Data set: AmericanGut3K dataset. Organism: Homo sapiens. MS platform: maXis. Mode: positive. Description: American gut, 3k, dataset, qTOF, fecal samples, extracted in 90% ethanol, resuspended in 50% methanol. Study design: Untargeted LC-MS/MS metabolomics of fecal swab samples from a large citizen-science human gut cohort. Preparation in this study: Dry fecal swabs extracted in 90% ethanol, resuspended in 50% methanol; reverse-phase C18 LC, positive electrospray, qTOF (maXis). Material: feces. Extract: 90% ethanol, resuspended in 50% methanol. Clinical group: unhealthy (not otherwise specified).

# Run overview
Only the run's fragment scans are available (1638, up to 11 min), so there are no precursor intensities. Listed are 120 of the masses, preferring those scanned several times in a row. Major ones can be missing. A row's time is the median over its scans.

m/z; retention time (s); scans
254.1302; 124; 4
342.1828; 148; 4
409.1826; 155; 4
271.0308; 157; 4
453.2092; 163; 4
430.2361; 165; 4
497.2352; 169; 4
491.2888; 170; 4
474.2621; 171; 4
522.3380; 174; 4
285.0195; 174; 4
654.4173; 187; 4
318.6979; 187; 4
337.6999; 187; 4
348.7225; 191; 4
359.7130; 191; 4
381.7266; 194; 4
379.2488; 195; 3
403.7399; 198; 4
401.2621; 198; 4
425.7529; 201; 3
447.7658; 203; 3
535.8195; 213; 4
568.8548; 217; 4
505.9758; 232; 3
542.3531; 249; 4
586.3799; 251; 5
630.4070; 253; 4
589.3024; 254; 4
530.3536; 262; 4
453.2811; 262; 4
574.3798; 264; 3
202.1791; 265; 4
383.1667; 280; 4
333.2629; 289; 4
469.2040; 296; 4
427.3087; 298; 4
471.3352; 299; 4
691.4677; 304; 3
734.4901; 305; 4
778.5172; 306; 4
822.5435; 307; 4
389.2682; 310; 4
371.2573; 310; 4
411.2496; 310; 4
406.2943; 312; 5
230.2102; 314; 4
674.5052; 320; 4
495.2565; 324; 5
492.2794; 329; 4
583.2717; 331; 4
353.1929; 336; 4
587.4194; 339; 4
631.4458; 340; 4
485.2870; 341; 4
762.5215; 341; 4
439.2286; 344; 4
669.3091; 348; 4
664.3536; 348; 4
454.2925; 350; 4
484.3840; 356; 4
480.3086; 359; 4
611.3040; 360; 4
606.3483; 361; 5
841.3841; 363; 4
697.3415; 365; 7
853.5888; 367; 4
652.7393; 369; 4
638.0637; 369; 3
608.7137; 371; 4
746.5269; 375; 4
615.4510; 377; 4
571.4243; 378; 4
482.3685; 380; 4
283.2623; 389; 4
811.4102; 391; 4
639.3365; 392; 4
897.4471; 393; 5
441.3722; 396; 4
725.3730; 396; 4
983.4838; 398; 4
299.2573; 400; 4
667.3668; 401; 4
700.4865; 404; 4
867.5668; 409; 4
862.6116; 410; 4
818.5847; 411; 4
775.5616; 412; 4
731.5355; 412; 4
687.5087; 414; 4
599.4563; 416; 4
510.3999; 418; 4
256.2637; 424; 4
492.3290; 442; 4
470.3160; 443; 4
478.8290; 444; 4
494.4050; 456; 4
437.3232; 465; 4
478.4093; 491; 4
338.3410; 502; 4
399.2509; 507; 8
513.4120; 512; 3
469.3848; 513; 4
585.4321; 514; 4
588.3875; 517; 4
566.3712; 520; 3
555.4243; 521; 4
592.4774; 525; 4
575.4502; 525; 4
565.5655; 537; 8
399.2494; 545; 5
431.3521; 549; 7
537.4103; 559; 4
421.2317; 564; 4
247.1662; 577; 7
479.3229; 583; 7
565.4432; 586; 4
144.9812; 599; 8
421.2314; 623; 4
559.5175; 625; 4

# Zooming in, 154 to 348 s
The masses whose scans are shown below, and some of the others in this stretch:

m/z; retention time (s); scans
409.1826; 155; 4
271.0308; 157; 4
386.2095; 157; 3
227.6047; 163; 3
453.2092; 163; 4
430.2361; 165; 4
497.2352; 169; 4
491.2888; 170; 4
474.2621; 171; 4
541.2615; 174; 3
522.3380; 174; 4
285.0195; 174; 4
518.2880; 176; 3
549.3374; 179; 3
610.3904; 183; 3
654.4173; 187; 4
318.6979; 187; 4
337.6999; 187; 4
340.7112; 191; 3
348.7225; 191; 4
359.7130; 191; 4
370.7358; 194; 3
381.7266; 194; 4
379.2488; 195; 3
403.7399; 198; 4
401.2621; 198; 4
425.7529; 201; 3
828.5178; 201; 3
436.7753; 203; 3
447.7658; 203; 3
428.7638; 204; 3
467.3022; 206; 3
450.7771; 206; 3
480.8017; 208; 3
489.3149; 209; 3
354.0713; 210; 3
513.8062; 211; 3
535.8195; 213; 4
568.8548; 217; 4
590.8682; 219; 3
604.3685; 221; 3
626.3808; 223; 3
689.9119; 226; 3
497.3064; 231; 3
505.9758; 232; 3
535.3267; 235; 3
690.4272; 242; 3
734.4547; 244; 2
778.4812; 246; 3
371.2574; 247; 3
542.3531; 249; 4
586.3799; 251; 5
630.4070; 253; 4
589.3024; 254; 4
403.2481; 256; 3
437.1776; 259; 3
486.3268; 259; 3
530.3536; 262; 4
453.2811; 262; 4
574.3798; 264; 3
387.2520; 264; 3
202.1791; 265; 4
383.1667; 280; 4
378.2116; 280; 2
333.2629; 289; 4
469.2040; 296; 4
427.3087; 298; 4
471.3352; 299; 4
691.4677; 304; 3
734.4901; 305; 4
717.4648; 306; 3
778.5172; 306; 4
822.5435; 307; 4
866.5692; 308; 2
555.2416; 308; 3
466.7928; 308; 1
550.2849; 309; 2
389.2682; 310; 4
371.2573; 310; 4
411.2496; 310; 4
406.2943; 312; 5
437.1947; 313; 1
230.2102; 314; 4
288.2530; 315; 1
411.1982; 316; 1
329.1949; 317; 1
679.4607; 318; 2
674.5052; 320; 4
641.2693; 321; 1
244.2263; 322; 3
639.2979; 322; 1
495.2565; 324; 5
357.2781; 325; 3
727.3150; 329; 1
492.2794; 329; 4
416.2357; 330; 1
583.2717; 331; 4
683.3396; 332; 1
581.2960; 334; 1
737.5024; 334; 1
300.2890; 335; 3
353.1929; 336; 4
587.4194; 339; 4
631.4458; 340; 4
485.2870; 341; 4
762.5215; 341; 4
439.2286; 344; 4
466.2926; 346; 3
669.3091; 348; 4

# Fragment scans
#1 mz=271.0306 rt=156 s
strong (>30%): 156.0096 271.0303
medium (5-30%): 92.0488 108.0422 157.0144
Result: Neutral formula C9H10N4O2S2 ([M+H]+); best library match sulfamethizole, SMILES Cc1nnc(NS(=O)(=O)c2ccc(N)cc2)s1.

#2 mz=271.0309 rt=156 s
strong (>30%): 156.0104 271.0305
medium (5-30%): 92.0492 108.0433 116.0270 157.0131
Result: Assigned product ions: 156.0104 C6H6NO2S+, 108.0433 C6H6NO+, 92.0492 C6H6N+. Putatively sulfamethizole (C9H10N4O2S2, [M+H]+): n1nc(NS(=O)(=O)c2ccc(N)cc2)sc1C No standard was run, so an isomer is possible.

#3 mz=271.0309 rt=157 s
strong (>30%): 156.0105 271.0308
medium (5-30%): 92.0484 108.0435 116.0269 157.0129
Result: Assigned product ions: 156.0105 C6H6NO2S+, 108.0435 C6H6NO+. [M+H]+, C9H10N4O2S2, Cc1nnc(NS(=O)(=O)c2ccc(N)cc2)s1, sulfamethizole [level 2] No standard was run, so an isomer is possible.

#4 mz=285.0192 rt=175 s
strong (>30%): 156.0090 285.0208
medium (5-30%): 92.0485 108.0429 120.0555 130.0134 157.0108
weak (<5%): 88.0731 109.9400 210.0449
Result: Assigned ions: 120.0555 C6H6N3+, 92.0485 C6H6N+. Tentative: Sulfachloropyridazine (C10H9ClN4O2S, [M+H]+), c1cc(Cl)nnc1NS(=O)(=O)c1ccc(N)cc1, or a close isomer. Ambiguous: Sulfaclozine (Nc1ccc(S(=O)(=O)Nc2cncc(Cl)n2)cc1) fits too.

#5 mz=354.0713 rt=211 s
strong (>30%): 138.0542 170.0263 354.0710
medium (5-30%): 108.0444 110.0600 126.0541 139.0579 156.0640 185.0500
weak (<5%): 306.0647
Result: Fragment formulas: 185.0500 C11H6FN2+, 170.0263 C7H8NO2S+, 138.0542 C7H8NO2+, 126.0541 C6H8NO2+. Level 3: C15H13F2N3O3S | [M+H]+ | 4'-O-Demethyl pantoprazole sulfide or isomer | COc1c(CSc2nc3ccc(OC(F)F)cc3[nH]2)[nH]ccc1=O

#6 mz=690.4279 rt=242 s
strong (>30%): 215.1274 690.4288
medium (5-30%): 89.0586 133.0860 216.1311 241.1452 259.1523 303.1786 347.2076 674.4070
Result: Assigned ions: 303.1786 C15H27O6+, 259.1523 C13H23O5+, 215.1274 C11H19O4+, 133.0860 C6H13O3+, 89.0586 C4H9O2+. Likely formula C31H60O15 ([M+NH4]+, ion C31H64NO15+). (p = 0.90).
Structure candidates for C31H60O15 [M+NH4]+, most likely first: O=C(O)CCCCCCCC(=O)OCCOCCOCCOCCOCCOCCOCCOCCOCCOCCOCCO (in silico) (0.19); not listed (0.81)

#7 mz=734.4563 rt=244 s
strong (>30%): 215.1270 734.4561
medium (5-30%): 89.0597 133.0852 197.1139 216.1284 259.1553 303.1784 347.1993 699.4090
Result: Fragment formulas: 303.1784 C15H27O6+, 215.1270 C11H19O4+, 133.0852 C6H13O3+. Ion formula C33H68NO16+; adduct and structure open. (p = 0.95)

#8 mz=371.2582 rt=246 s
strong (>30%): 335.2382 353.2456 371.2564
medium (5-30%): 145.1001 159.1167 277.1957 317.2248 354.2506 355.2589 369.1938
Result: Fragment formulas: 353.2456 C24H33O2+, 335.2382 C24H31O+, 317.2248 C24H29+, 277.1957 C21H25+, 159.1167 C12H15+, 145.1001 C11H13+. Ion formula C24H35O3+; adduct and structure open. (p = 1.00)

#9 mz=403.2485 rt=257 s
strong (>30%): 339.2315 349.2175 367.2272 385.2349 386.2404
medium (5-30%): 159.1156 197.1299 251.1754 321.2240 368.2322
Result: Assigned ions: 385.2349 C24H33O4+, 367.2272 C24H31O3+, 349.2175 C24H29O2+, 339.2315 C23H31O2+, 159.1156 C12H15+. Formula C24H34O5, ion [M+H]+. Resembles Dehydrocholic acid (CC(CCC(=O)O)C1CCC2C3C(=O)CC4CC(=O)CCC4(C)C3CC(=O)C12C) but not peak for peak; possibly an isomer.

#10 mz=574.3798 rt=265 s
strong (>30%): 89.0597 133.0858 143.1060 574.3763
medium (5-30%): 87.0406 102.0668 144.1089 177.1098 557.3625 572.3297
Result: Peaks explained: 143.1060 C8H15O2+, 133.0858 C6H13O3+, 89.0597 C4H9O2+. Ion formula C26H56NO12+; adduct and structure open. (p = 0.95)

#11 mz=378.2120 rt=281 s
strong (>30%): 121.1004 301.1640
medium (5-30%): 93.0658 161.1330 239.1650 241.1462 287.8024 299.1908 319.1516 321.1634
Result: Peaks explained: 301.1640 C15H25O6+, 239.1650 C14H23O3+, 161.1330 C12H17+, 121.1004 C9H13+. Likely formula C17H28O8 ([M+NH4]+, ion C17H32NO8+). (p = 0.90).
Structure candidates for C17H28O8 [M+NH4]+, most likely first: [5-acetyloxy-3,3-bis(2-acetyloxyethyl)pentyl] acetate, CC(=O)OCCC(CCOC(C)=O)(CCOC(C)=O)CCOC(C)=O (0.14); 4,6,8-triacetyloxynonan-2-yl acetate, CC(=O)OC(C)CC(CC(CC(C)OC(C)=O)OC(C)=O)OC(C)=O (0.11); [(2R,3R,4R,5S)-3,4,5-triacetyloxynonan-2-yl] acetate, CCCCC(OC(C)=O)C(OC(C)=O)C(OC(C)=O)C(C)OC(C)=O (0.06); CC(=O)OCC(CCCCCC(COC(C)=O)OC(C)=O)OC(C)=O (in silico) (0.03); not listed (0.66)

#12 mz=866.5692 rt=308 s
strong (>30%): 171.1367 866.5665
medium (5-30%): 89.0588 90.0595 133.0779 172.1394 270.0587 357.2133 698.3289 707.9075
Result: Tentatively CCCCCCCC(=O)OCCOCCOCCOCCOCCOCCOCCOCCOCCOCCOCCOCCOCCOCCOCCOCCO (C40H80O18, [M+NH4]+). A better scan would help confirm this. (p = 0.68).
Structure candidates for C40H80O18 [M+NH4]+, most likely first: CCCCCCCC(=O)OCCOCCOCCOCCOCCOCCOCCOCCOCCOCCOCCOCCOCCOCCOCCOCCO (0.68); not listed (0.32)

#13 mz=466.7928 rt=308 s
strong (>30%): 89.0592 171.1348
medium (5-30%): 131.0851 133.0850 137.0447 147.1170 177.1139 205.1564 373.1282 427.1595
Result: By mass alone: 147.1170 C11H15+, 131.0851 C10H11+, 89.0592 C4H9O2+.

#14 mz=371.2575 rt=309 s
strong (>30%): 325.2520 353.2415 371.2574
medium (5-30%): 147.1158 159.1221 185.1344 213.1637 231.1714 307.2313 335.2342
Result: Fragment formulas: 335.2342 C24H31O+, 325.2520 C23H33O+. Ion formula C24H35O3+; adduct and structure open. Possibly formed in the source. (p = 0.99)

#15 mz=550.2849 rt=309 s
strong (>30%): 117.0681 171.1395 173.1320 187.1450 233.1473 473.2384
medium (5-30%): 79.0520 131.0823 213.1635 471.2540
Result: Assigned ions: 473.2384 C23H37O10+, 213.1635 C16H21+, 173.1320 C13H17+. Tentative composition C25H44NO12+.

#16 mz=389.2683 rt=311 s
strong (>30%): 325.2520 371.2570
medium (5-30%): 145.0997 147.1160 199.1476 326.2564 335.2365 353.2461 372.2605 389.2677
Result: Peaks explained: 371.2570 C24H35O3+, 353.2461 C24H33O2+, 335.2365 C24H31O+, 325.2520 C23H33O+, 199.1476 C15H19+, 147.1160 C11H15+. Ion formula C24H37O4+; adduct and structure open. (p = 1.00)

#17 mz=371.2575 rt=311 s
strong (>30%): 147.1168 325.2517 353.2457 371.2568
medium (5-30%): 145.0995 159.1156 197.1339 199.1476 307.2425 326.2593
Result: Fragment formulas: 353.2457 C24H33O2+, 325.2517 C23H33O+, 199.1476 C15H19+, 147.1168 C11H15+. Ion formula C24H35O3+; adduct and structure open. Possibly formed in the source. (p = 1.00)

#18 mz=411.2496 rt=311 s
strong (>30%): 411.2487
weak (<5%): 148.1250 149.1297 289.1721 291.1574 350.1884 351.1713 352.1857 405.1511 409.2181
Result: Tentative composition C24H36NaO4+. A better scan would help confirm this.

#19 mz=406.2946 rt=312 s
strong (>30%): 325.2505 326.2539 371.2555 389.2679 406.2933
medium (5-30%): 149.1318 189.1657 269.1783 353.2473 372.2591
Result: Assigned product ions: 389.2679 C24H37O4+, 371.2555 C24H35O3+, 325.2505 C23H33O+, 149.1318 C11H17+. Likely formula C24H36O4 ([M+NH4]+, ion C24H40NO4+). (p = 0.95). Likely class: Steroids and steroid derivatives.
Structure candidates for C24H36O4 [M+NH4]+, most likely first: 3,12-Diketocholanic acid, CC(CCC(=O)O)C1CCC2C3CCC4CC(=O)CCC4(C)C3CC(=O)C12C (0.40); 3,7-Diketocholanic acid, CC(CCC(=O)O)C1CCC2C3C(=O)CC4CC(=O)CCC4(C)C3CCC12C (0.03); not listed (0.57)

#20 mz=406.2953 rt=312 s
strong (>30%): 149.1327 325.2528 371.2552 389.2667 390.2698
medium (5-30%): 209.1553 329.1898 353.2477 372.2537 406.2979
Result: Peaks explained: 389.2667 C24H37O4+, 371.2552 C24H35O3+. Ion formula C24H40NO4+; adduct and structure open. (p = 1.00)

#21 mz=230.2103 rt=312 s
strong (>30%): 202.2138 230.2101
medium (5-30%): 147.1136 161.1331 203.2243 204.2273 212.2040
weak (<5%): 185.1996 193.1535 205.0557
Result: Ion formula C13H28NO2+; adduct and structure open. A better scan would help confirm this.

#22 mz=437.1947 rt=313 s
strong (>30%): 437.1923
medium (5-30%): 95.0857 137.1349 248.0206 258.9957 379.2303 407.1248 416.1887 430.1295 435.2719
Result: Tentative composition C24H30NaO6+. A better scan would help confirm this.

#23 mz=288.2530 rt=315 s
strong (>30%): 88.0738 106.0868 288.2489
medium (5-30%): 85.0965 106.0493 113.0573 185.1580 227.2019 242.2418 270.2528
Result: By mass alone: 106.0868 C4H12NO2+, 106.0493 C3H8NO3+.

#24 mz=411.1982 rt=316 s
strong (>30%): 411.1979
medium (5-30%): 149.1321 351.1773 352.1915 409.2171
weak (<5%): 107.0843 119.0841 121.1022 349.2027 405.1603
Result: Mass differences fit C2H4O2 to 351.1773. Assigned product ions: 149.1321 C11H17+, 107.0843 C8H11+. Tentative composition C19H32NaO8+.

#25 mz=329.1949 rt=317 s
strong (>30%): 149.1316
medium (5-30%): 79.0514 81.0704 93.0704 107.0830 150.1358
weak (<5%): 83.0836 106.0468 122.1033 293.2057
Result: Mass differences fit C6H12O6 to 149.1316. Likely formula C17H28O6 ([M+H]+, ion C17H29O6+). A better scan would help confirm this. (p = 0.88)

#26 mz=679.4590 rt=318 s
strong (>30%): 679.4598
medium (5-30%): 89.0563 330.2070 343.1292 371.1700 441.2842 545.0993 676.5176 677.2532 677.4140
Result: Tentative composition C33H68NaO12+. This ion alone may not settle the call.

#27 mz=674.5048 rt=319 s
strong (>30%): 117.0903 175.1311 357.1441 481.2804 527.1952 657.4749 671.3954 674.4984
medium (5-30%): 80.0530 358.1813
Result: Mass differences fit NH3 to 657.4749. Ion formula C33H72NO12+; adduct and structure open. A better scan would help confirm this. Much of the strong signal is not assigned to this ion.

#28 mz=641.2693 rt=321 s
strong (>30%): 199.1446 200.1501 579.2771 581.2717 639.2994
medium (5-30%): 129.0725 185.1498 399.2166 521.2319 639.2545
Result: Unassigned.

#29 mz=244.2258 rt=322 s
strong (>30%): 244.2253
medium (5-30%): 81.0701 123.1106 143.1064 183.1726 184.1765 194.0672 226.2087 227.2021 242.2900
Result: Tentative composition C14H30NO2+. A better scan would help confirm this.

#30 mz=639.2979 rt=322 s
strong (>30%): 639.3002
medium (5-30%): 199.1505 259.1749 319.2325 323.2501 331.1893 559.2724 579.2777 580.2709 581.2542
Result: Mass differences fit C2H4O2 to 579.2777. Tentative composition C30H48NaO13+. A better scan would help confirm this.

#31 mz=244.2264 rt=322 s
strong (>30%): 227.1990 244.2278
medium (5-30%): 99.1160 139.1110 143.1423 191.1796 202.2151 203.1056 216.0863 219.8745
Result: Peaks explained: 227.1990 C14H27O2+, 202.2151 C12H28NO+, 191.1796 C14H23+. Ion formula C14H30NO2+; adduct and structure open. (p = 0.94).
Structure candidates, most likely first: gamma-Tetradecalactone, CCCCCCCCCCC1CCC(=O)O1 as [M+NH4]+ (0.11); delta-Tetradecalactone, CCCCCCCCCC1CCCC(=O)O1 as [M+NH4]+ (0.10); methyl 3-(2-aminopropan-2-yl)-3-methylnonanoate, CCCCCCC(C)(CC(=O)OC)C(C)(C)N as [M+H]+ (0.07); not listed (0.72)

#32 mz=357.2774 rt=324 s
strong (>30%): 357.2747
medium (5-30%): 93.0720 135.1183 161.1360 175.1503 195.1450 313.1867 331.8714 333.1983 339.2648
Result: Mass differences fit H2O to 339.2648. Tentative composition C24H37O2+.

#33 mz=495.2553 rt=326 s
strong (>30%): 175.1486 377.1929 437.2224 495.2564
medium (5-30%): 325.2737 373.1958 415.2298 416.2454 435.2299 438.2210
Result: Tentative composition C24H40NaO9+. A better scan would help confirm this. (p = 0.78)

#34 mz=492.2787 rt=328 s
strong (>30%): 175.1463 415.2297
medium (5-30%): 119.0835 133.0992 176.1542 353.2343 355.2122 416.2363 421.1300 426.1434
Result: Ion formula C23H42NO10+; adduct and structure open. A better scan would help confirm this. Much of the strong signal is not assigned to this ion.

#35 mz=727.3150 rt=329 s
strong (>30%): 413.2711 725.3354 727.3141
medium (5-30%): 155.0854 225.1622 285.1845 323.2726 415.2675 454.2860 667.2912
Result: Mass differences fit C2H4O2 to 667.2912. By mass alone: 155.0854 C12H11+.

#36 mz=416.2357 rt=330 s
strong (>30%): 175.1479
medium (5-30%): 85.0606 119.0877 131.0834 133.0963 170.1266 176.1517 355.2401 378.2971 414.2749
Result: Likely formula C23H33N3O2S ([M+H]+, ion C23H34N3O2S+). A better scan would help confirm this. (p = 0.73).
Structure candidates for C23H33N3O2S [M+H]+, most likely first: Cc1cc(C(C)(C)C)cc(C)c1CN1CCN(c2ccc(S(N)(=O)=O)cc2)CC1 (0.12); not listed (0.88)

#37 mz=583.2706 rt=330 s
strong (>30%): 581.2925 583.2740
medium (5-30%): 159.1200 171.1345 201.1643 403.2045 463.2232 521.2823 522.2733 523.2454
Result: Mass differences fit C6H12O6 to 403.2045. Tentative composition C27H44NaO12+. A better scan would help confirm this. Much of the strong signal is not assigned to this ion.

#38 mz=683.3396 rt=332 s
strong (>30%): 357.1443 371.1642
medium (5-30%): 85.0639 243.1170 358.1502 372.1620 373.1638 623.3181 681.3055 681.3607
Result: Mass differences fit C2H4O2 to 623.3181. Assigned product ions: 371.1642 C25H23O3+, 357.1443 C22H22NaO3+, 243.1170 C19H15+, 85.0639 C5H9O+. Tentative composition C36H52NaO11+. (p = 0.57)

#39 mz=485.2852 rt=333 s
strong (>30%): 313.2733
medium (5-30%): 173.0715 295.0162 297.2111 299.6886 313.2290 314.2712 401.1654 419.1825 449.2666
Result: Likely the lipid LPG 16:0 (C22H45O9P, [M+H]+). (p = 0.73)

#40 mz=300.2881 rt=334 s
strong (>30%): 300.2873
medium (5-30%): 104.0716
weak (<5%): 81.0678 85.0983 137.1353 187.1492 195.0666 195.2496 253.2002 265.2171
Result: Ion formula C18H38NO2+; adduct and structure open. A better scan would help confirm this.

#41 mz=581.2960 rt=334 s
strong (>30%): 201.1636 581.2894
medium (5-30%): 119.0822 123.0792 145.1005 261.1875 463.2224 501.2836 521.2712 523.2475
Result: By mass alone: 145.1005 C11H13+.

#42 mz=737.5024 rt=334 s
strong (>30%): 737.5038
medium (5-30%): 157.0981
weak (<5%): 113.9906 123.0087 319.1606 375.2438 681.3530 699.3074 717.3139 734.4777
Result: Ion formula C36H74NaO13+; adduct and structure open. This ion alone may not settle the call.

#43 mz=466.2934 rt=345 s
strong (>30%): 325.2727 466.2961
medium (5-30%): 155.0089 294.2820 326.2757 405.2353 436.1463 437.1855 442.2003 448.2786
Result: Fragment formulas: 448.2786 C22H43NO6P+, 325.2727 C20H37O3+. lysophosphatidylethanolamine; LPE 17:1; C22H44NO7P; [M+H]+.

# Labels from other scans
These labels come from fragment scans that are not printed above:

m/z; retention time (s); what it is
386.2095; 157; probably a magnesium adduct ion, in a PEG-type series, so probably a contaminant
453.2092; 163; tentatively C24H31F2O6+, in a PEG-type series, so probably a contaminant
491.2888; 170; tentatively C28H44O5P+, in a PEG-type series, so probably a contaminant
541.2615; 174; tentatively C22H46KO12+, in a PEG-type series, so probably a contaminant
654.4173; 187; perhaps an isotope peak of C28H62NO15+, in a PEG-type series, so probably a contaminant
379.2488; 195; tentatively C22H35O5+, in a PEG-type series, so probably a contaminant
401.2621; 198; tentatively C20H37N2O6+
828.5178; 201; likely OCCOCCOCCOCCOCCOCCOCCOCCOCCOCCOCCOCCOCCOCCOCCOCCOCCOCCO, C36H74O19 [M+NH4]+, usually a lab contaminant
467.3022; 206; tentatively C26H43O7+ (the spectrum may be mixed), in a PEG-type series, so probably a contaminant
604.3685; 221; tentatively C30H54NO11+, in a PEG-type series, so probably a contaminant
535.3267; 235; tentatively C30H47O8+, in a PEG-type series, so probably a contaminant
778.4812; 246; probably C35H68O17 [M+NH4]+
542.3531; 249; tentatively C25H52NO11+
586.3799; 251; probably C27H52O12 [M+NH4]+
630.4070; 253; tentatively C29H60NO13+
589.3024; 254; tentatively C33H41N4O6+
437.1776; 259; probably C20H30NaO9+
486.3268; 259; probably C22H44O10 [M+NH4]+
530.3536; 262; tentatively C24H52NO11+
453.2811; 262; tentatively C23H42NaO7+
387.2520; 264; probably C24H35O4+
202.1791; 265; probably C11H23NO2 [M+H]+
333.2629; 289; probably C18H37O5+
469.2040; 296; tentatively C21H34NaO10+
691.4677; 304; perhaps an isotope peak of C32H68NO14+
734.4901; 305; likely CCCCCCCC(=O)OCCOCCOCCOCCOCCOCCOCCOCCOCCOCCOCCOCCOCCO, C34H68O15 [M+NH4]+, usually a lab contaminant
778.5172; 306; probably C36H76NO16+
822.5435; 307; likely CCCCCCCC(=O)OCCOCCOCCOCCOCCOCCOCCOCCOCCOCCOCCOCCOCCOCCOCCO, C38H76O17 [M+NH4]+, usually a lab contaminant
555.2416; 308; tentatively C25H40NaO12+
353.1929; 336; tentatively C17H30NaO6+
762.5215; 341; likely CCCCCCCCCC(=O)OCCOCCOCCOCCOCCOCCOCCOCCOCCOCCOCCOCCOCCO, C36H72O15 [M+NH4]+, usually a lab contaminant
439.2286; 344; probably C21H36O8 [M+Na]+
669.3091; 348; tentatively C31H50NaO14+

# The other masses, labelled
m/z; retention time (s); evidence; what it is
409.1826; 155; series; probably a PEG-type polymer or detergent, one of a series 44.026 Da apart in neutral mass
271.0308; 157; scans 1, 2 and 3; putatively sulfamethizole, C9H10N4O2S2 [M+H]+, often an added standard
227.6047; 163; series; probably a PEG-type polymer or detergent, one of a series 44.026 Da apart in neutral mass
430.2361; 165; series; probably a PEG-type polymer or detergent, one of a series 44.026 Da apart in neutral mass
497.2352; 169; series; probably a PEG-type polymer or detergent, one of a series 44.026 Da apart in neutral mass
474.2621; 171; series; probably a PEG-type polymer or detergent, one of a series 44.026 Da apart in neutral mass
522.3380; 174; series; probably a PEG-type polymer or detergent, one of a series 44.026 Da apart in neutral mass
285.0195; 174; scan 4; tentatively Sulfachloropyridazine or an isomer, C10H9ClN4O2S [M+H]+, often an added standard
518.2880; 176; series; probably a PEG-type polymer or detergent, one of a series 44.026 Da apart in neutral mass
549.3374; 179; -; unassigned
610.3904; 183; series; probably a PEG-type polymer or detergent, one of a series 44.026 Da apart in neutral mass
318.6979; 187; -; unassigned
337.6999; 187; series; probably a PEG-type polymer or detergent, one of a series 44.026 Da apart in neutral mass
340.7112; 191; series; probably a PEG-type polymer or detergent, one of a series 44.026 Da apart in neutral mass
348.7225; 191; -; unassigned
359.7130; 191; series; probably a PEG-type polymer or detergent, one of a series 44.026 Da apart in neutral mass
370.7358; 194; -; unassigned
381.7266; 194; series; probably a PEG-type polymer or detergent, one of a series 44.026 Da apart in neutral mass
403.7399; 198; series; probably a PEG-type polymer or detergent, one of a series 44.026 Da apart in neutral mass
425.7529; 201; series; probably a PEG-type polymer or detergent, one of a series 44.026 Da apart in neutral mass
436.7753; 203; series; probably a PEG-type polymer or detergent, one of a series 44.026 Da apart in neutral mass
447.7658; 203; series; probably a PEG-type polymer or detergent, one of a series 44.026 Da apart in neutral mass
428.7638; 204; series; probably a PEG-type polymer or detergent, one of a series 44.026 Da apart in neutral mass
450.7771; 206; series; probably a PEG-type polymer or detergent, one of a series 44.026 Da apart in neutral mass
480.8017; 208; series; probably a PEG-type polymer or detergent, one of a series 44.026 Da apart in neutral mass
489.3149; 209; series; probably a PEG-type polymer or detergent, one of a series 44.026 Da apart in neutral mass
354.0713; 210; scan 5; tentatively 4'-O-Demethyl pantoprazole sulfide or an isomer, C15H13F2N3O3S [M+H]+
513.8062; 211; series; probably a PEG-type polymer or detergent, one of a series 44.026 Da apart in neutral mass
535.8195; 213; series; probably a PEG-type polymer or detergent, one of a series 44.026 Da apart in neutral mass
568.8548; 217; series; probably a PEG-type polymer or detergent, one of a series 44.026 Da apart in neutral mass
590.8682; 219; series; probably a PEG-type polymer or detergent, one of a series 44.026 Da apart in neutral mass
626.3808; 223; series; probably a PEG-type polymer or detergent, one of a series 44.026 Da apart in neutral mass
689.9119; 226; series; probably a PEG-type polymer or detergent, one of a series 44.026 Da apart in neutral mass
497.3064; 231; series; probably a PEG-type polymer or detergent, one of a series 44.026 Da apart in neutral mass
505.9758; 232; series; probably a PEG-type polymer or detergent, one of a series 44.026 Da apart in neutral mass
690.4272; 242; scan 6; probably C31H60O15 [M+NH4]+
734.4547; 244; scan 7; C33H68NO16+
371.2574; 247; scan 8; C24H35O3+
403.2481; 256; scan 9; tentatively Dehydrocholic acid or an isomer, C24H34O5 [M+H]+
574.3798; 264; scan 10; C26H56NO12+
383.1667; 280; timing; probably [M+Na]+ of the molecule that gives 378.2116 (C17H28O8)
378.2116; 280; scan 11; probably C17H28O8 [M+NH4]+
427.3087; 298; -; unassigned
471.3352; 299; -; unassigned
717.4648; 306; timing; probably [M+H]+ of the molecule that gives 734.4901 (C34H68O15), usually a lab contaminant
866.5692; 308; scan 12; tentatively CCCCCCCC(=O)OCCOCCOCCOCCOCCOCCOCCOCCOCCOCCOCCOCCOCCOCCOCCOCCO, C40H80O18 [M+NH4]+, usually a lab contaminant
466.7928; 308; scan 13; unassigned
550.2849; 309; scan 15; tentatively C25H44NO12+
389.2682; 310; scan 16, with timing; probably [M+H]+ of the molecule that gives 406.2943 (C24H36O4)
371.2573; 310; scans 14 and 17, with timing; probably [M+H-H2O]+ of the molecule that gives 406.2943 (C24H36O4)
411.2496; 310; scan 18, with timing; probably [M+Na]+ of the molecule that gives 406.2943 (C24H36O4)
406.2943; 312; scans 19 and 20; probably C24H36O4 [M+NH4]+
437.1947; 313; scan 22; tentatively C24H30NaO6+
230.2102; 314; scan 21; probably C13H28NO2+
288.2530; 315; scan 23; unassigned
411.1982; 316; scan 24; tentatively C19H32NaO8+
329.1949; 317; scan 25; probably C17H28O6 [M+H]+
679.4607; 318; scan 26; tentatively C33H68NaO12+
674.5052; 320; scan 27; probably C33H72NO12+ (the spectrum may be mixed)
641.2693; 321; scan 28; unassigned
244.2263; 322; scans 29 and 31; tentatively C14H30NO2+
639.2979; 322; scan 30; tentatively C30H48NaO13+
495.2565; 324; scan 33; tentatively C24H40NaO9+
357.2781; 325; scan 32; tentatively C24H37O2+
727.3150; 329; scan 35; unassigned
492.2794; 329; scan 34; probably C23H42NO10+ (the spectrum may be mixed)
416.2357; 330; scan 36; probably C23H33N3O2S [M+H]+
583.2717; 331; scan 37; tentatively C27H44NaO12+ (the spectrum may be mixed)
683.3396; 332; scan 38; tentatively C36H52NaO11+
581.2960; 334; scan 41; unassigned
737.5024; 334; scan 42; probably C36H74NaO13+
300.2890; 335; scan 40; probably C18H38NO2+
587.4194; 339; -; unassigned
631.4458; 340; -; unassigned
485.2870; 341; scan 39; likely LPG 16:0, C22H45O9P [M+H]+
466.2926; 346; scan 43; LPE 17:1, C22H44NO7P [M+H]+

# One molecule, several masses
- At 280 s, 2 masses probably come from one molecule, C17H28O8: 378.2116 [M+NH4]+ and 383.1667 [M+Na]+.
- At 305 s, 2 masses probably come from one molecule, likely CCCCCCCC(=O)OCCOCCOCCOCCOCCOCCOCCOCCOCCOCCOCCOCCOCCO (C34H68O15), usually a lab contaminant: 734.4901 [M+NH4]+ and 717.4648 [M+H]+.
- At 312 s, 4 masses probably come from one molecule, C24H36O4: 406.2943 [M+NH4]+, 389.2682 [M+H]+, 411.2496 [M+Na]+ and 371.2573 [M+H-H2O]+.